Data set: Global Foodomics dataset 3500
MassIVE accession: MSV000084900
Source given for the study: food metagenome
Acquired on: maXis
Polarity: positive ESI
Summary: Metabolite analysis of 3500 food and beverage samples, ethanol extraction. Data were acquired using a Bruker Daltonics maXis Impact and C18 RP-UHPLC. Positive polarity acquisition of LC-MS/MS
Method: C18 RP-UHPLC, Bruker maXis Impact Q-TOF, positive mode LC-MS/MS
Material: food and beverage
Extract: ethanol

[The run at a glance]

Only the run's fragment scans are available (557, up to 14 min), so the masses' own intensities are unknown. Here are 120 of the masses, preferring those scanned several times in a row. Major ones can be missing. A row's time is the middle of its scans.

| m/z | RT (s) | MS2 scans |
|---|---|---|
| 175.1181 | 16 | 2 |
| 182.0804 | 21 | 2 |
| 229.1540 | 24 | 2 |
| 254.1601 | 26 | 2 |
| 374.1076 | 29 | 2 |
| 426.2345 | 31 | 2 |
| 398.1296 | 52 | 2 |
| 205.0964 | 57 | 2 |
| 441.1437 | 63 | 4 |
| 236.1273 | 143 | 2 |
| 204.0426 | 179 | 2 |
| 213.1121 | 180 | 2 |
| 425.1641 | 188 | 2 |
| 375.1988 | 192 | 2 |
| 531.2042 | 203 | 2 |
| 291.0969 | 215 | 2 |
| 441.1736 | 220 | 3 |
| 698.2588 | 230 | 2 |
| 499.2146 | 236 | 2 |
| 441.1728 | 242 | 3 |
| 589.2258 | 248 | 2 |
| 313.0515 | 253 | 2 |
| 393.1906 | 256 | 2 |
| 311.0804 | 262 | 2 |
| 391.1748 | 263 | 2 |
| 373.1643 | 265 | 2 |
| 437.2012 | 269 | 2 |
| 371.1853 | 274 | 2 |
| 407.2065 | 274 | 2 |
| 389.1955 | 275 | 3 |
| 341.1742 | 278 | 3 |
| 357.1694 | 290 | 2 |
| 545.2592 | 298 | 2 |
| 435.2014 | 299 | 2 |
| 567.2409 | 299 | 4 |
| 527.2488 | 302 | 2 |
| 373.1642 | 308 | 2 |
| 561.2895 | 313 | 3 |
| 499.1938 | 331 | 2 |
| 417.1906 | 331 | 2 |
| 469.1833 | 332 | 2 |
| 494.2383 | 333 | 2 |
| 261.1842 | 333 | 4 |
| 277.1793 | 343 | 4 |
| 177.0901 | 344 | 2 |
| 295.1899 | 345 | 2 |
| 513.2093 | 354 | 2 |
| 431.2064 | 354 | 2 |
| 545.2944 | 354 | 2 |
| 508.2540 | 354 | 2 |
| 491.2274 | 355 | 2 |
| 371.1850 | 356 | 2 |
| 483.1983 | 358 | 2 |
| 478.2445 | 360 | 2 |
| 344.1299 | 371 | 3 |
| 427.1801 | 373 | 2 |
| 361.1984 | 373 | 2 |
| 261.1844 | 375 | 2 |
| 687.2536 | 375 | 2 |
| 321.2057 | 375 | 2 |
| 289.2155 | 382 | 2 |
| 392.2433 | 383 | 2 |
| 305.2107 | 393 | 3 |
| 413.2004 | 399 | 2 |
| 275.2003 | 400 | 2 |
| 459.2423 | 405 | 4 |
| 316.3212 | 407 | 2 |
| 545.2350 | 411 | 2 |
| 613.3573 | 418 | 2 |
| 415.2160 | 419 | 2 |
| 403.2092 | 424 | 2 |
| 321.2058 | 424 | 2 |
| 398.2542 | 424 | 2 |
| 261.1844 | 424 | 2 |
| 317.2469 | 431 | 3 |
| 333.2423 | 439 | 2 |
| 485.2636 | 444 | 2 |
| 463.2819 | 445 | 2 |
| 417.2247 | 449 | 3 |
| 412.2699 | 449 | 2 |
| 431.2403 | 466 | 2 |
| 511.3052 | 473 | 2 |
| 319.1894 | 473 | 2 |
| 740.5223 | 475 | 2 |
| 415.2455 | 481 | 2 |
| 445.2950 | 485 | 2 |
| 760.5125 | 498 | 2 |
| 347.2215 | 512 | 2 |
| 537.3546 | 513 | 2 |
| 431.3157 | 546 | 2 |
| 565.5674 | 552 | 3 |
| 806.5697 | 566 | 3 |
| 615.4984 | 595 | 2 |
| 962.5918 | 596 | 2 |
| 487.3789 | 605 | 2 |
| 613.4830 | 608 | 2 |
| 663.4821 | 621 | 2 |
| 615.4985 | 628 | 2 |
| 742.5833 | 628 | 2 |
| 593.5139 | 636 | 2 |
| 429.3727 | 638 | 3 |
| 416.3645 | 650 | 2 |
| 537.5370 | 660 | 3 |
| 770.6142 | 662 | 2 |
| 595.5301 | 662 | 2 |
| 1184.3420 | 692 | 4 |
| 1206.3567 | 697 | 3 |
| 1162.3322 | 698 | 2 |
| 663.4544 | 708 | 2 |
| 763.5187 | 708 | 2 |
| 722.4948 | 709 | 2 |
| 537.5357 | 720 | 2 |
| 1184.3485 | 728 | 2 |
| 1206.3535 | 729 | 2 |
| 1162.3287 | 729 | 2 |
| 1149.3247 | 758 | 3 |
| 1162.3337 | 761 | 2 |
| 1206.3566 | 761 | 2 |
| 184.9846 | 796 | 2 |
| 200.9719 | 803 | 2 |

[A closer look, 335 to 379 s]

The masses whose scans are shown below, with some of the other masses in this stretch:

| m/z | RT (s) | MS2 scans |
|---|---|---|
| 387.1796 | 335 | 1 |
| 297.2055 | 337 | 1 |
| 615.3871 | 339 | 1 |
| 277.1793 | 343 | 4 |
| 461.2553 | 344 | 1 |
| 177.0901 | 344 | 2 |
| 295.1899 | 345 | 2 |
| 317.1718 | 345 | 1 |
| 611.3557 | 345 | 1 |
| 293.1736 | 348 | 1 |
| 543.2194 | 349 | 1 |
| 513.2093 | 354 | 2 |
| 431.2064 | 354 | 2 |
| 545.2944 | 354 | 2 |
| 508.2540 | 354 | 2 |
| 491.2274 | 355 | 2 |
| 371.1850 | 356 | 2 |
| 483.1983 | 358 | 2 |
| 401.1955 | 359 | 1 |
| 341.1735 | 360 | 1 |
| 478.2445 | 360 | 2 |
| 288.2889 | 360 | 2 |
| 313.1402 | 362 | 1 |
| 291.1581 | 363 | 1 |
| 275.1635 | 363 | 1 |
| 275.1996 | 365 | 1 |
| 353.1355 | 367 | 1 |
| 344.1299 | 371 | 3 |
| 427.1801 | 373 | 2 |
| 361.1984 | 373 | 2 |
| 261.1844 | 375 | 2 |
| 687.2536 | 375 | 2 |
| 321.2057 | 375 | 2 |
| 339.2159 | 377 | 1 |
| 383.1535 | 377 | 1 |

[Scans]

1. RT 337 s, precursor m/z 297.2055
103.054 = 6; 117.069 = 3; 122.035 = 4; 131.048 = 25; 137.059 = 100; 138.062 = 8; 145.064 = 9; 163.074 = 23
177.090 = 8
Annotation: [M+H]+ of C17H28O4; a weak lead is [6]-Gingerdiol, CCCCCC(O)CC(O)CCc1ccc(O)c(OC)c1 or something close to it. Estimated probability 0.52. Class: Phenols.
Fragment ions: 163.074 C10H11O2+; 145.064 C10H9O+; 131.048 C9H7O+; 103.054 C8H7+
Candidates for C17H28O4 [M+H]+, with the chance of each: [6]-Gingerdiol, CCCCCC(O)CC(O)CCc1ccc(O)c(OC)c1 0.33; 1-(4-hydroxy-3-methoxyphenyl)-6-methylnonane-3,5-diol, CCCC(C)C(O)CC(O)CCc1ccc(O)c(OC)c1 0.06; 1-(4-hydroxy-3-methoxyphenyl)decane-5,5-diol, CCCCCC(O)(O)CCCCc1ccc(O)c(OC)c1 0.04; none of these 0.57

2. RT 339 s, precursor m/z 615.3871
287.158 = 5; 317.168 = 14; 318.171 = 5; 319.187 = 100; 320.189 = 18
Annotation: Comes out with scan 1, and the two masses fit one molecule, C17H28O4, as [M+H]+ there and [2M+Na]+ here. The ion is then C34H56NaO8+.
Fragment ions: 317.168 C17H26NaO4+; 287.158 C16H24NaO3+

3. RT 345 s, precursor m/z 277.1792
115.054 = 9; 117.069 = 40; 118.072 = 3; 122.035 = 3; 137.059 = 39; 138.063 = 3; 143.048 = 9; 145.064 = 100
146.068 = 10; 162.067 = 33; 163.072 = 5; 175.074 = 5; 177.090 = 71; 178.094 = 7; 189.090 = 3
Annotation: [M+H-H2O]+ of 6-Gingerol (C17H26O4); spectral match. CCCCCC(O)CC(=O)CCc1ccc(O)c(OC)c1.
Fragment ions: 189.090 C12H13O2+ (loss of C5H12O); 177.090 C11H13O2+; 175.074 C11H11O2+; 145.064 C10H9O+; 143.048 C10H7O+; 117.069 C9H9+; 115.054 C9H7+

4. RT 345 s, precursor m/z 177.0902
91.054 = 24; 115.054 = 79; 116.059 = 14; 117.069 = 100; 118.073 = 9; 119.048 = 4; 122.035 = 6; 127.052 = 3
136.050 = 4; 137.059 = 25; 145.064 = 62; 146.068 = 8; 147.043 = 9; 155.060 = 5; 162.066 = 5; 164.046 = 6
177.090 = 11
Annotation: Ion formula C11H13O2+; adduct and structure open. Estimated probability 1.00.
Fragment ions: 177.090 precursor; 147.043 C9H7O2+ (loss of C2H6); 145.064 C10H9O+ (loss of CH4O); 119.048 C8H7O+ (loss of C3H6O); 117.069 C9H9+ (loss of C2H4O2); 115.054 C9H7+ (loss of C2H6O2); 91.054 C7H7+ (loss of C4H6O2)

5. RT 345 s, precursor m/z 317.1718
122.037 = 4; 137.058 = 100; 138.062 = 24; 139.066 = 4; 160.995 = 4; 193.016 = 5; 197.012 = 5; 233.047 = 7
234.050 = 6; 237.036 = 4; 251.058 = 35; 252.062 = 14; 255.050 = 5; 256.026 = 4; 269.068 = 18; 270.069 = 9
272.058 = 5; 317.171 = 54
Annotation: C17H26NaO4+; most likely C17H26O4 as [M+Na]+. No structure assigned. Another ion of the same compound would help confirm this. Estimated probability 0.93.

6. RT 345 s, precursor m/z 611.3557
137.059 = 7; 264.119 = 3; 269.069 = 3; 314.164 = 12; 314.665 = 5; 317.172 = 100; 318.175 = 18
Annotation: Comes out with scan 3, and together they fit one molecule, C17H26O4, as [M+H-H2O]+ there and [2M+Na]+ here. So this ion is probably C34H52NaO8+.

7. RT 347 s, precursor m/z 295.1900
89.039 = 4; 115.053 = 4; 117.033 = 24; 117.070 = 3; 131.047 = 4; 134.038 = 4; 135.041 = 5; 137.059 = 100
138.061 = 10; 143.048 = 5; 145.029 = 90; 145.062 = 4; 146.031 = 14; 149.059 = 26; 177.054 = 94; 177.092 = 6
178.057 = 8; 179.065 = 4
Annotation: Comes out with scan 5, and the two masses fit one molecule, C17H26O4, as [M+Na]+ there and [M+H]+ here. So this ion is probably C17H27O4+.
Fragment ions: 177.092 C11H13O2+; 149.059 C9H9O2+; 145.029 C9H5O2+; 143.048 C10H7O+; 117.033 C8H5O+; 115.053 C9H7+; 89.039 C7H5+
Candidates for C17H26O4 [M+H]+, with the chance of each: 6-Gingerol, CCCCCC(O)CC(=O)CCc1ccc(O)c(OC)c1 0.20; none of these 0.80

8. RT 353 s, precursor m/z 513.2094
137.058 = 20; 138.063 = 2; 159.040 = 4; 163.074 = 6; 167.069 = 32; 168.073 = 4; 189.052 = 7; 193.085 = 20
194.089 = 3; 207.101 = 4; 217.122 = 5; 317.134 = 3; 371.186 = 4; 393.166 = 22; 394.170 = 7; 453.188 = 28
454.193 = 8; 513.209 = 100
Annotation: [M+Na]+ of C26H34O9; best candidate, uncertain: COc1cc(CCC(CC(CCc2cc(OC)c(O)c(OC)c2)OC(C)=O)OC(C)=O)ccc1O. Estimated probability 0.65.
Fragment ions: 513.209 precursor; 371.186 C22H27O5+; 317.134 C16H22NaO5+; 217.122 C14H17O2+; 207.101 C12H15O3+; 193.085 C11H13O3+; 189.052 C9H10NaO3+; 167.069 C9H11O3+; 163.074 C10H11O2+; 159.040 C8H8NaO2+
Candidates for C26H34O9 [M+Na]+, with the chance of each: COc1cc(CCC(CC(CCc2cc(OC)c(O)c(OC)c2)OC(C)=O)OC(C)=O)ccc1O 0.65; none of these 0.35

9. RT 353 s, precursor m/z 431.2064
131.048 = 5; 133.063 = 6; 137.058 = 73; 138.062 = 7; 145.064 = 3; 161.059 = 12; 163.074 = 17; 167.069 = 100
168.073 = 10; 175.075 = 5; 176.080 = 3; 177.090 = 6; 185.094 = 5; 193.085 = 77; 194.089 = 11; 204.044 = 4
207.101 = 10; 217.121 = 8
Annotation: Ion formula C24H31O7+; adduct and structure open. A better scan would help confirm this. Estimated probability 0.98.
Fragment ions: 217.121 C14H17O2+; 207.101 C12H15O3+; 193.085 C11H13O3+; 185.094 C13H13O+; 177.090 C11H13O2+; 175.075 C11H11O2+; 167.069 C9H11O3+; 163.074 C10H11O2+; 161.059 C10H9O2+; 133.063 C9H9O+; 131.048 C9H7O+

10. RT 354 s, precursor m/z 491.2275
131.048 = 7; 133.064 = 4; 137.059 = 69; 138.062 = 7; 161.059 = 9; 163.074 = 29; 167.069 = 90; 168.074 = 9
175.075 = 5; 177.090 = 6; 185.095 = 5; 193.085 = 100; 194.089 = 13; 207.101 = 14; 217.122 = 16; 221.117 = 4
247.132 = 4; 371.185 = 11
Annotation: Elutes with scan 8, and the two masses fit one molecule, C26H34O9, as [M+Na]+ there and [M+H]+ here. [M+H]+ of C26H34O9; best candidate, uncertain: COc1cc(CCC(CC(CCc2cc(OC)c(O)c(OC)c2)OC(C)=O)OC(C)=O)ccc1O. Estimated probability 0.67. Class: Diarylheptanoids.
Fragment ions: 371.185 C22H27O5+; 247.132 C15H19O3+; 221.117 C13H17O3+; 217.122 C14H17O2+; 207.101 C12H15O3+; 193.085 C11H13O3+; 185.095 C13H13O+; 177.090 C11H13O2+; 175.075 C11H11O2+; 167.069 C9H11O3+; 163.074 C10H11O2+; 161.059 C10H9O2+; 133.064 C9H9O+; 131.048 C9H7O+
Candidates for C26H34O9 [M+H]+, with the chance of each: COc1cc(CCC(CC(CCc2cc(OC)c(O)c(OC)c2)OC(C)=O)OC(C)=O)ccc1O 0.67; none of these 0.33

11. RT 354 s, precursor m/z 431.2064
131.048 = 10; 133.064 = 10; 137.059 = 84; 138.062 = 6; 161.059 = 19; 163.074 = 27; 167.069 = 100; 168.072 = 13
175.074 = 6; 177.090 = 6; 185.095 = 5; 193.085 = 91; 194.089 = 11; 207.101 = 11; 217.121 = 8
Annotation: Ion formula C24H31O7+; adduct and structure open. Estimated probability 1.00.
Fragment ions: 217.121 C14H17O2+; 207.101 C12H15O3+; 193.085 C11H13O3+; 185.095 C13H13O+; 177.090 C11H13O2+; 175.074 C11H11O2+; 167.069 C9H11O3+; 163.074 C10H11O2+; 161.059 C10H9O2+; 133.064 C9H9O+; 131.048 C9H7O+

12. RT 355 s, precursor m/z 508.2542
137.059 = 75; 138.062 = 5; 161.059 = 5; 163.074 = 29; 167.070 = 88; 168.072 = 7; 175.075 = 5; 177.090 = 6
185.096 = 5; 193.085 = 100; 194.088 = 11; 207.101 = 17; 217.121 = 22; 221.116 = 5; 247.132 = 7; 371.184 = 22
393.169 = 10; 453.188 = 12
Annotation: Elutes with scan 8, and the two masses fit one molecule, C26H34O9, as [M+Na]+ there and [M+NH4]+ here. [M+NH4]+ of C26H34O9; best candidate, uncertain: COc1cc(CCC(CC(CCc2cc(OC)c(O)c(OC)c2)OC(C)=O)OC(C)=O)ccc1O. Estimated probability 0.55.
Fragment ions: 393.169 C24H25O5+; 371.184 C22H27O5+; 247.132 C15H19O3+; 221.116 C13H17O3+; 217.121 C14H17O2+; 207.101 C12H15O3+; 193.085 C11H13O3+; 185.096 C13H13O+; 177.090 C11H13O2+; 175.075 C11H11O2+; 167.070 C9H11O3+; 163.074 C10H11O2+; 161.059 C10H9O2+
Candidates for C26H34O9 [M+NH4]+, with the chance of each: COc1cc(CCC(CC(CCc2cc(OC)c(O)c(OC)c2)OC(C)=O)OC(C)=O)ccc1O 0.55; none of these 0.45

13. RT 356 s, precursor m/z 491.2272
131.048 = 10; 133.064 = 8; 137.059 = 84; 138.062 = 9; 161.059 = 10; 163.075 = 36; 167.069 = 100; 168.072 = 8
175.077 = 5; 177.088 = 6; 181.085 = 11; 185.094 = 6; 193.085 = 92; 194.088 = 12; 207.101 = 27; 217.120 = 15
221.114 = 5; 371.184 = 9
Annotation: Elutes with scan 8, and the two masses fit one molecule, C26H34O9, as [M+Na]+ there and [M+H]+ here. [M+H]+ of C26H34O9; best candidate, uncertain: COc1cc(CCC(CC(CCc2cc(OC)c(O)c(OC)c2)OC(C)=O)OC(C)=O)ccc1O. A better scan would help confirm this. Estimated probability 0.61.
Fragment ions: 371.184 C22H27O5+; 221.114 C13H17O3+; 217.120 C14H17O2+; 207.101 C12H15O3+; 193.085 C11H13O3+; 185.094 C13H13O+; 181.085 C10H13O3+; 167.069 C9H11O3+; 163.075 C10H11O2+; 161.059 C10H9O2+; 133.064 C9H9O+; 131.048 C9H7O+
Candidates for C26H34O9 [M+H]+, with the chance of each: COc1cc(CCC(CC(CCc2cc(OC)c(O)c(OC)c2)OC(C)=O)OC(C)=O)ccc1O 0.61; none of these 0.39

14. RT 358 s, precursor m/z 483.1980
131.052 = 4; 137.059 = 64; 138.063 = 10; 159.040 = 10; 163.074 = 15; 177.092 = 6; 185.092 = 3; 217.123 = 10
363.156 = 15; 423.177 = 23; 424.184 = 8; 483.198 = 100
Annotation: [M+Na]+ of C25H32O8; best candidate, uncertain: Diacetoxy-1,7-bis-(4-hydroxy-3-methoxy-phenyl)heptane, COc1cc(CCC(CC(CCc2ccc(O)c(OC)c2)OC(C)=O)OC(C)=O)ccc1O. Estimated probability 0.68. Class: Diarylheptanoids.
Fragment ions: 483.198 precursor; 217.123 C14H17O2+; 185.092 C11H14NaO+; 163.074 C10H11O2+; 159.040 C8H8NaO2+
Candidates for C25H32O8 [M+Na]+, with the chance of each: Diacetoxy-1,7-bis-(4-hydroxy-3-methoxy-phenyl)heptane, COc1cc(CCC(CC(CCc2ccc(O)c(OC)c2)OC(C)=O)OC(C)=O)ccc1O 0.68; none of these 0.32

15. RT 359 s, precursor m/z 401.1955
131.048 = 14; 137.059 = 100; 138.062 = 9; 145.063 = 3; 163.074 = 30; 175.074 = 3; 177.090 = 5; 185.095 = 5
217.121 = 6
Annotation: Ion formula C23H29O6+; adduct and structure open. Estimated probability 1.00.
Fragment ions: 217.121 C14H17O2+; 185.095 C13H13O+; 177.090 C11H13O2+; 163.074 C10H11O2+; 131.048 C9H7O+
Candidates for C23H30O7 [M+H-H2O]+, with the chance of each: COc1cc(CCC(O)CC(CCc2ccc(O)c(OC)c2)OC(C)=O)ccc1O 0.15; none of these 0.85

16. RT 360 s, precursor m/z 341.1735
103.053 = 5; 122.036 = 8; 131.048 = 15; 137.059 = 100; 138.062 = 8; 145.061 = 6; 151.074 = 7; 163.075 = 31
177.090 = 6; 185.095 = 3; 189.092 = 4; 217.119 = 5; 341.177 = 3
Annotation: Ion formula C21H25O4+; adduct and structure open. Estimated probability 1.00.
Fragment ions: 341.177 precursor; 217.119 C14H17O2+; 189.092 C12H13O2+; 177.090 C11H13O2+; 163.075 C10H11O2+; 151.074 C9H11O2+; 131.048 C9H7O+; 103.053 C8H7+
Candidates, with the chance of each: COc1cc(CCC=CC(O)CCc2ccc(O)c(OC)c2)ccc1O as [M+H-H2O]+ 0.13; Octahydrocurcumin, COc1cc(CCC(O)CC(O)CCc2ccc(O)c(OC)c2)ccc1O as [M+H-2H2O]+ 0.08; COc1cc(C=CCCCC=Cc2ccc(O)c(OC)c2)ccc1O as [M+H]+ 0.03; none of these 0.76

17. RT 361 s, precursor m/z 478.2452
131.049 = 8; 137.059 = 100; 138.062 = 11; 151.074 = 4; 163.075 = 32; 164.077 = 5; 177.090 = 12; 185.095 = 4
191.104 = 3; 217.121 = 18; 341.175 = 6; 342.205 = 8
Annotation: Appears at about the same time as scan 14, and the two masses fit one molecule, C25H32O8, as [M+Na]+ there and [M+NH4]+ here. [M+NH4]+ of C25H32O8; best candidate, uncertain: Diacetoxy-1,7-bis-(4-hydroxy-3-methoxy-phenyl)heptane, COc1cc(CCC(CC(CCc2ccc(O)c(OC)c2)OC(C)=O)OC(C)=O)ccc1O. Estimated probability 0.59. Class: Diarylheptanoids.
Fragment ions: 342.205 C21H28NO3+; 341.175 C21H25O4+; 217.121 C14H17O2+; 185.095 C13H13O+; 177.090 C11H13O2+; 163.075 C10H11O2+; 131.049 C9H7O+
Candidates for C25H32O8 [M+NH4]+, with the chance of each: Diacetoxy-1,7-bis-(4-hydroxy-3-methoxy-phenyl)heptane, COc1cc(CCC(CC(CCc2ccc(O)c(OC)c2)OC(C)=O)OC(C)=O)ccc1O 0.59; none of these 0.41

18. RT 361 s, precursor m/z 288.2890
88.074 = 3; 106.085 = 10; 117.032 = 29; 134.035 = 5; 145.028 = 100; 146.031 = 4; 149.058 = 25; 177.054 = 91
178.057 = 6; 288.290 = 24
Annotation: Ion formula C17H38NO2+; adduct and structure open.

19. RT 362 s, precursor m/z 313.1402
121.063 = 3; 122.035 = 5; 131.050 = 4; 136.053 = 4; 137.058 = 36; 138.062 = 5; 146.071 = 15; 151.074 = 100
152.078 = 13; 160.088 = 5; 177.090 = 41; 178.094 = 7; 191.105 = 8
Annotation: C17H22NaO4+; most likely C17H22O4 as [M+Na]+. No structure assigned. Another ion of the same compound would help confirm this. Estimated probability 0.91.
Fragment ions: 177.090 C11H13O2+; 151.074 C9H11O2+

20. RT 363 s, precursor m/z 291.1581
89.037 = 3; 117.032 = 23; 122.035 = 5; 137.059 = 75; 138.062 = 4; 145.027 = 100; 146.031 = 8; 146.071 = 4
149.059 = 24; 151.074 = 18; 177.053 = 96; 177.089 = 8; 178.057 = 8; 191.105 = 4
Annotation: Elutes with scan 19, and the two masses fit one molecule, C17H22O4, as [M+Na]+ there and [M+H]+ here. That would make the ion C17H23O4+.
Fragment ions: 191.105 C12H15O2+; 177.089 C11H13O2+; 177.053 C10H9O3+; 151.074 C9H11O2+; 149.059 C9H9O2+; 145.027 C9H5O2+; 117.032 C8H5O+
Candidates for C17H22O4 [M+H]+, with the chance of each: [6]-Dehydrogingerdione, CCCCCC(=O)CC(=O)C=Cc1ccc(O)c(OC)c1 0.33; none of these 0.67

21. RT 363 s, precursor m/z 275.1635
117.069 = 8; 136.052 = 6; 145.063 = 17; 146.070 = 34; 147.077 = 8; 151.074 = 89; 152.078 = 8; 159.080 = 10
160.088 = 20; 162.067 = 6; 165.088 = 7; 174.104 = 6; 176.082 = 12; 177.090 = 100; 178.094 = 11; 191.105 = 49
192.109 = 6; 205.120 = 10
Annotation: Ion formula C17H23O3+; adduct and structure open. Estimated probability 0.99.
Fragment ions: 205.120 C13H17O2+ (loss of C4H6O); 191.105 C12H15O2+ (loss of C5H8O); 177.090 C11H13O2+ (loss of C6H10O); 159.080 C11H11O+; 151.074 C9H11O2+; 145.063 C10H9O+; 117.069 C9H9+

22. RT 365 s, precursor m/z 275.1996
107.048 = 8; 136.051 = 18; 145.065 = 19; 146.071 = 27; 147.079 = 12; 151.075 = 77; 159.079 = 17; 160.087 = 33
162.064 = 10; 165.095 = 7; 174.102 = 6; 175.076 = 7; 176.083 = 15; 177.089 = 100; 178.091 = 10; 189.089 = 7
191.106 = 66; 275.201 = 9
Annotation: Ion formula C18H27O2+; adduct and structure open. Estimated probability 0.99.
Fragment ions: 275.201 precursor; 191.106 C12H15O2+ (loss of C6H12); 189.089 C12H13O2+ (loss of C6H14); 177.089 C11H13O2+ (loss of C7H14); 159.079 C11H11O+; 151.075 C9H11O2+; 147.079 C10H11O+; 145.065 C10H9O+; 107.048 C7H7O+
Candidates for C18H28O3 [M+H-H2O]+, with the chance of each: CCCCCCCC(O)C=Cc1ccc(OC)c(OC)c1 (in silico) 0.10; none of these 0.90

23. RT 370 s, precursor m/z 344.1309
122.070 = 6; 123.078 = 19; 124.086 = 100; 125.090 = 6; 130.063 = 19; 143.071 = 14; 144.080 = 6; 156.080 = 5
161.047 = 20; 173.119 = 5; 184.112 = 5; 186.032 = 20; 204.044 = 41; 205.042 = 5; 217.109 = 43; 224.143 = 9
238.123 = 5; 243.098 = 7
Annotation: Low-mass fragments fit 156.080 C11H10N+, 144.080 C10H10N+.

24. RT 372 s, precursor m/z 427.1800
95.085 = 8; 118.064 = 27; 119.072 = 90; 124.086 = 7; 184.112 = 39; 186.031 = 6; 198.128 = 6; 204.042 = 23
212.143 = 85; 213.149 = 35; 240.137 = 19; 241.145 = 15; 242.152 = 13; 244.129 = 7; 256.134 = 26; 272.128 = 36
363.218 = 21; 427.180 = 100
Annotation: Low-mass fragments fit 118.064 C8H8N+. Tentative formulas, best first: C22H27N4O3S+ 0.22.

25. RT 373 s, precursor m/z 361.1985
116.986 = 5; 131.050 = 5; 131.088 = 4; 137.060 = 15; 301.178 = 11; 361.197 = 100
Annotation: C19H30NaO5+; most likely C19H30O5 as [M+Na]+. No structure assigned. A better scan would help confirm this. Estimated probability 0.89.
Candidates for C19H30O5 [M+Na]+, with the chance of each: CCCCCC(CC(O)CCc1ccc(O)c(OC)c1)OC(C)=O 0.14; [6]-Gingerdiol 3-monoacetate, CCCCCC(O)CC(CCc1ccc(O)c(OC)c1)OC(C)=O 0.05; none of these 0.81

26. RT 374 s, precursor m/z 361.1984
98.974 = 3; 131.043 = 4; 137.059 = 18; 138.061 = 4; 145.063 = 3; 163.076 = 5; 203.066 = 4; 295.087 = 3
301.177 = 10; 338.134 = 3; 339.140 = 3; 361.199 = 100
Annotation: C19H30NaO5+; most likely C19H30O5 as [M+Na]+. No structure assigned. Estimated probability 0.91.
Fragment ions: 361.199 precursor; 301.177 C17H26NaO3+ (loss of C2H4O2); 203.066 C10H12NaO3+; 163.076 C10H11O2+
Candidates for C19H30O5 [M+Na]+, with the chance of each: CCCCCC(CC(O)CCc1ccc(O)c(OC)c1)OC(C)=O 0.15; [6]-Gingerdiol 3-monoacetate, CCCCCC(O)CC(CCc1ccc(O)c(OC)c1)OC(C)=O 0.06; none of these 0.79

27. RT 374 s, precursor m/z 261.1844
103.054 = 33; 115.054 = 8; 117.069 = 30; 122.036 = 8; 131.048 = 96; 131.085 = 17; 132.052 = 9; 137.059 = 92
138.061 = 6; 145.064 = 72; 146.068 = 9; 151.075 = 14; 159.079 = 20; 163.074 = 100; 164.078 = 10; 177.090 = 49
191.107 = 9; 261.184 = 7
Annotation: [M+H-H2O]+ of C17H26O3; a weak lead is Paradol, CCCCCCCC(=O)CCc1ccc(O)c(OC)c1 or something close to it. Estimated probability 0.52.
Fragment ions: 261.184 precursor; 191.107 C12H15O2+ (loss of C5H10); 177.090 C11H13O2+ (loss of C6H12); 163.074 C10H11O2+ (loss of C7H14); 159.079 C11H11O+; 151.075 C9H11O2+; 145.064 C10H9O+; 131.085 C10H11+; 131.048 C9H7O+; 117.069 C9H9+; 115.054 C9H7+; 103.054 C8H7+
Candidates for C17H26O3 [M+H-H2O]+, with the chance of each: Paradol, CCCCCCCC(=O)CCc1ccc(O)c(OC)c1 0.39; none of these 0.61

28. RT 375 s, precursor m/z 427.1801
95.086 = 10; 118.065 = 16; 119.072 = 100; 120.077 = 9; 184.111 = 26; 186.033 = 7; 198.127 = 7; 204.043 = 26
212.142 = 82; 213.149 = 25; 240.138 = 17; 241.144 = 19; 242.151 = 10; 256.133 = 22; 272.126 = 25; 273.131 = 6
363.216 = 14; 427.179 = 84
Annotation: Low-mass fragments fit 118.065 C8H8N+, 95.086 C7H11+. Tentative formulas, best first: C22H27N4O3S+ 0.16.

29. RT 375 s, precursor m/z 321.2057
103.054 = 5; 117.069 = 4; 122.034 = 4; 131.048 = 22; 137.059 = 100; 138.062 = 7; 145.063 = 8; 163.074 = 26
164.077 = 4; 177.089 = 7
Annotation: Ion formula C19H29O4+; adduct and structure open. Estimated probability 1.00.
Fragment ions: 177.089 C11H13O2+; 163.074 C10H11O2+; 145.063 C10H9O+; 131.048 C9H7O+; 117.069 C9H9+; 103.054 C8H7+

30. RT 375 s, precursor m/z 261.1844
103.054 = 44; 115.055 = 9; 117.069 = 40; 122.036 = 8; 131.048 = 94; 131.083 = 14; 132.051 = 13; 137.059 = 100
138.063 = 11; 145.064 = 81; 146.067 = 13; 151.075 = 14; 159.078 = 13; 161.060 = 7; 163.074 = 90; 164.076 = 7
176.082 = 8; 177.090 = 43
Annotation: [M+H-H2O]+ of C17H26O3; a weak lead is Paradol, CCCCCCCC(=O)CCc1ccc(O)c(OC)c1 or something close to it. Estimated probability 0.52.
Fragment ions: 177.090 C11H13O2+ (loss of C6H12); 163.074 C10H11O2+ (loss of C7H14); 161.060 C10H9O2+; 151.075 C9H11O2+; 145.064 C10H9O+; 131.048 C9H7O+; 117.069 C9H9+; 115.055 C9H7+; 103.054 C8H7+
Candidates for C17H26O3 [M+H-H2O]+, with the chance of each: Paradol, CCCCCCCC(=O)CCc1ccc(O)c(OC)c1 0.39; none of these 0.61

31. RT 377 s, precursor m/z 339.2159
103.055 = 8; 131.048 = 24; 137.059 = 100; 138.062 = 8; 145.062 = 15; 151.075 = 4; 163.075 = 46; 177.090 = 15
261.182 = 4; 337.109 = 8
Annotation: Elutes with scan 25, and the two masses fit one molecule, C19H30O5, as [M+Na]+ there and [M+H]+ here. That would make the ion C19H31O5+.
Fragment ions: 261.182 C17H25O2+ (loss of C2H6O3); 177.090 C11H13O2+; 163.075 C10H11O2+; 131.048 C9H7O+; 103.055 C8H7+
Candidates for C19H30O5 [M+H]+, with the chance of each: [6]-Gingerdiol 3-monoacetate, CCCCCC(O)CC(CCc1ccc(O)c(OC)c1)OC(C)=O 0.08; CCCCCC(CC(O)CCc1ccc(O)c(OC)c1)OC(C)=O 0.06; none of these 0.86

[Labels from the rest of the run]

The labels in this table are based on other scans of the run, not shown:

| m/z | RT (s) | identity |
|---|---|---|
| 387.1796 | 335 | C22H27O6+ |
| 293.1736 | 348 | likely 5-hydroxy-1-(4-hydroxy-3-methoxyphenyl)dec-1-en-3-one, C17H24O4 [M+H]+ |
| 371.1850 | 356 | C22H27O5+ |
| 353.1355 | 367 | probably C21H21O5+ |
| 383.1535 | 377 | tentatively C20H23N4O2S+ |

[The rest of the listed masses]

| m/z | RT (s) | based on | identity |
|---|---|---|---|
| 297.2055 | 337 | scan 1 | tentatively [6]-Gingerdiol or an isomer, C17H28O4 [M+H]+ |
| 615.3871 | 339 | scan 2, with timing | probably [2M+Na]+ of the molecule that gives 297.2055 (tentatively [6]-Gingerdiol or an isomer) |
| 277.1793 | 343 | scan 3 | putatively 6-Gingerol, C17H26O4 [M+H-H2O]+ |
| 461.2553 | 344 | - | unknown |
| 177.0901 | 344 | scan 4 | C11H13O2+ |
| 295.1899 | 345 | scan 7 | probably C17H26O4 [M+H]+ |
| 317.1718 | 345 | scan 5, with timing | probably [M+Na]+ of the molecule that gives 295.1899 (C17H26O4) |
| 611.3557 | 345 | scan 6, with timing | probably [2M+Na]+ of the molecule that gives 277.1793 (putatively 6-Gingerol) |
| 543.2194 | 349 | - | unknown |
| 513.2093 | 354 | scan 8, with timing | probably [M+Na]+ of the molecule that gives 491.2274 (C26H34O9) |
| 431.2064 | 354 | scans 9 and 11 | probably C24H31O7+ |
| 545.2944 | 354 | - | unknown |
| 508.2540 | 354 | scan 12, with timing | probably [M+NH4]+ of the molecule that gives 491.2274 (C26H34O9) |
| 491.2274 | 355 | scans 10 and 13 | tentatively COc1cc(CCC(CC(CCc2cc(OC)c(O)c(OC)c2)OC(C)=O)OC(C)=O)ccc1O, C26H34O9 [M+H]+ |
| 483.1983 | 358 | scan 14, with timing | probably [M+Na]+ of the molecule that gives 478.2445 (C25H32O8) |
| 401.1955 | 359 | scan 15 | C23H29O6+ |
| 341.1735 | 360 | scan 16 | C21H25O4+ |
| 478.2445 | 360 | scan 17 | tentatively Diacetoxy-1,7-bis-(4-hydroxy-3-methoxy-phenyl)heptane, C25H32O8 [M+NH4]+ |
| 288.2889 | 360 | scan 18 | probably C17H38NO2+ |
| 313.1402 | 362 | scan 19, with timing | probably [M+Na]+ of the molecule that gives 291.1581 (C17H22O4) |
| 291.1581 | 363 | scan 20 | probably C17H22O4 [M+H]+ |
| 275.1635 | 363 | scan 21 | C17H23O3+ |
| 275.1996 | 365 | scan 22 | C18H27O2+ |
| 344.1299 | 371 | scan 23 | unknown |
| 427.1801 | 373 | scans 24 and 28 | unknown |
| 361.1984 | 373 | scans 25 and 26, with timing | probably [M+Na]+ of the molecule that gives 339.2159 (C19H30O5) |
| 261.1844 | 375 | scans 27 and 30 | tentatively Paradol or an isomer, C17H26O3 [M+H-H2O]+ |
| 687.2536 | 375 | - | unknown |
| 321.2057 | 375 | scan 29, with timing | probably [M+H-H2O]+ of the molecule that gives 339.2159 (C19H30O5) |
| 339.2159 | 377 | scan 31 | probably C19H30O5 [M+H]+ |

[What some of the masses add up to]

- At 337 s, 2 masses probably come from one molecule, tentatively [6]-Gingerdiol or an isomer (C17H28O4): 297.2055 [M+H]+ and 615.3871 [2M+Na]+.
- At 343 s, 2 masses probably come from one molecule, putatively 6-Gingerol (C17H26O4): 277.1793 [M+H-H2O]+ and 611.3557 [2M+Na]+.
- At 345 s, 2 masses probably come from one molecule, C17H26O4: 295.1899 [M+H]+ and 317.1718 [M+Na]+.
- At 355 s, 3 masses probably come from one molecule, tentatively COc1cc(CCC(CC(CCc2cc(OC)c(O)c(OC)c2)OC(C)=O)OC(C)=O)ccc1O (C26H34O9): 491.2274 [M+H]+, 513.2093 [M+Na]+ and 508.2540 [M+NH4]+.
- At 360 s, 2 masses probably come from one molecule, tentatively Diacetoxy-1,7-bis-(4-hydroxy-3-methoxy-phenyl)heptane (C25H32O8): 478.2445 [M+NH4]+ and 483.1983 [M+Na]+.
- At 363 s, 2 masses probably come from one molecule, C17H22O4: 291.1581 [M+H]+ and 313.1402 [M+Na]+.
- At 377 s, 3 masses probably come from one molecule, C19H30O5: 339.2159 [M+H]+, 361.1984 [M+Na]+ and 321.2057 [M+H-H2O]+.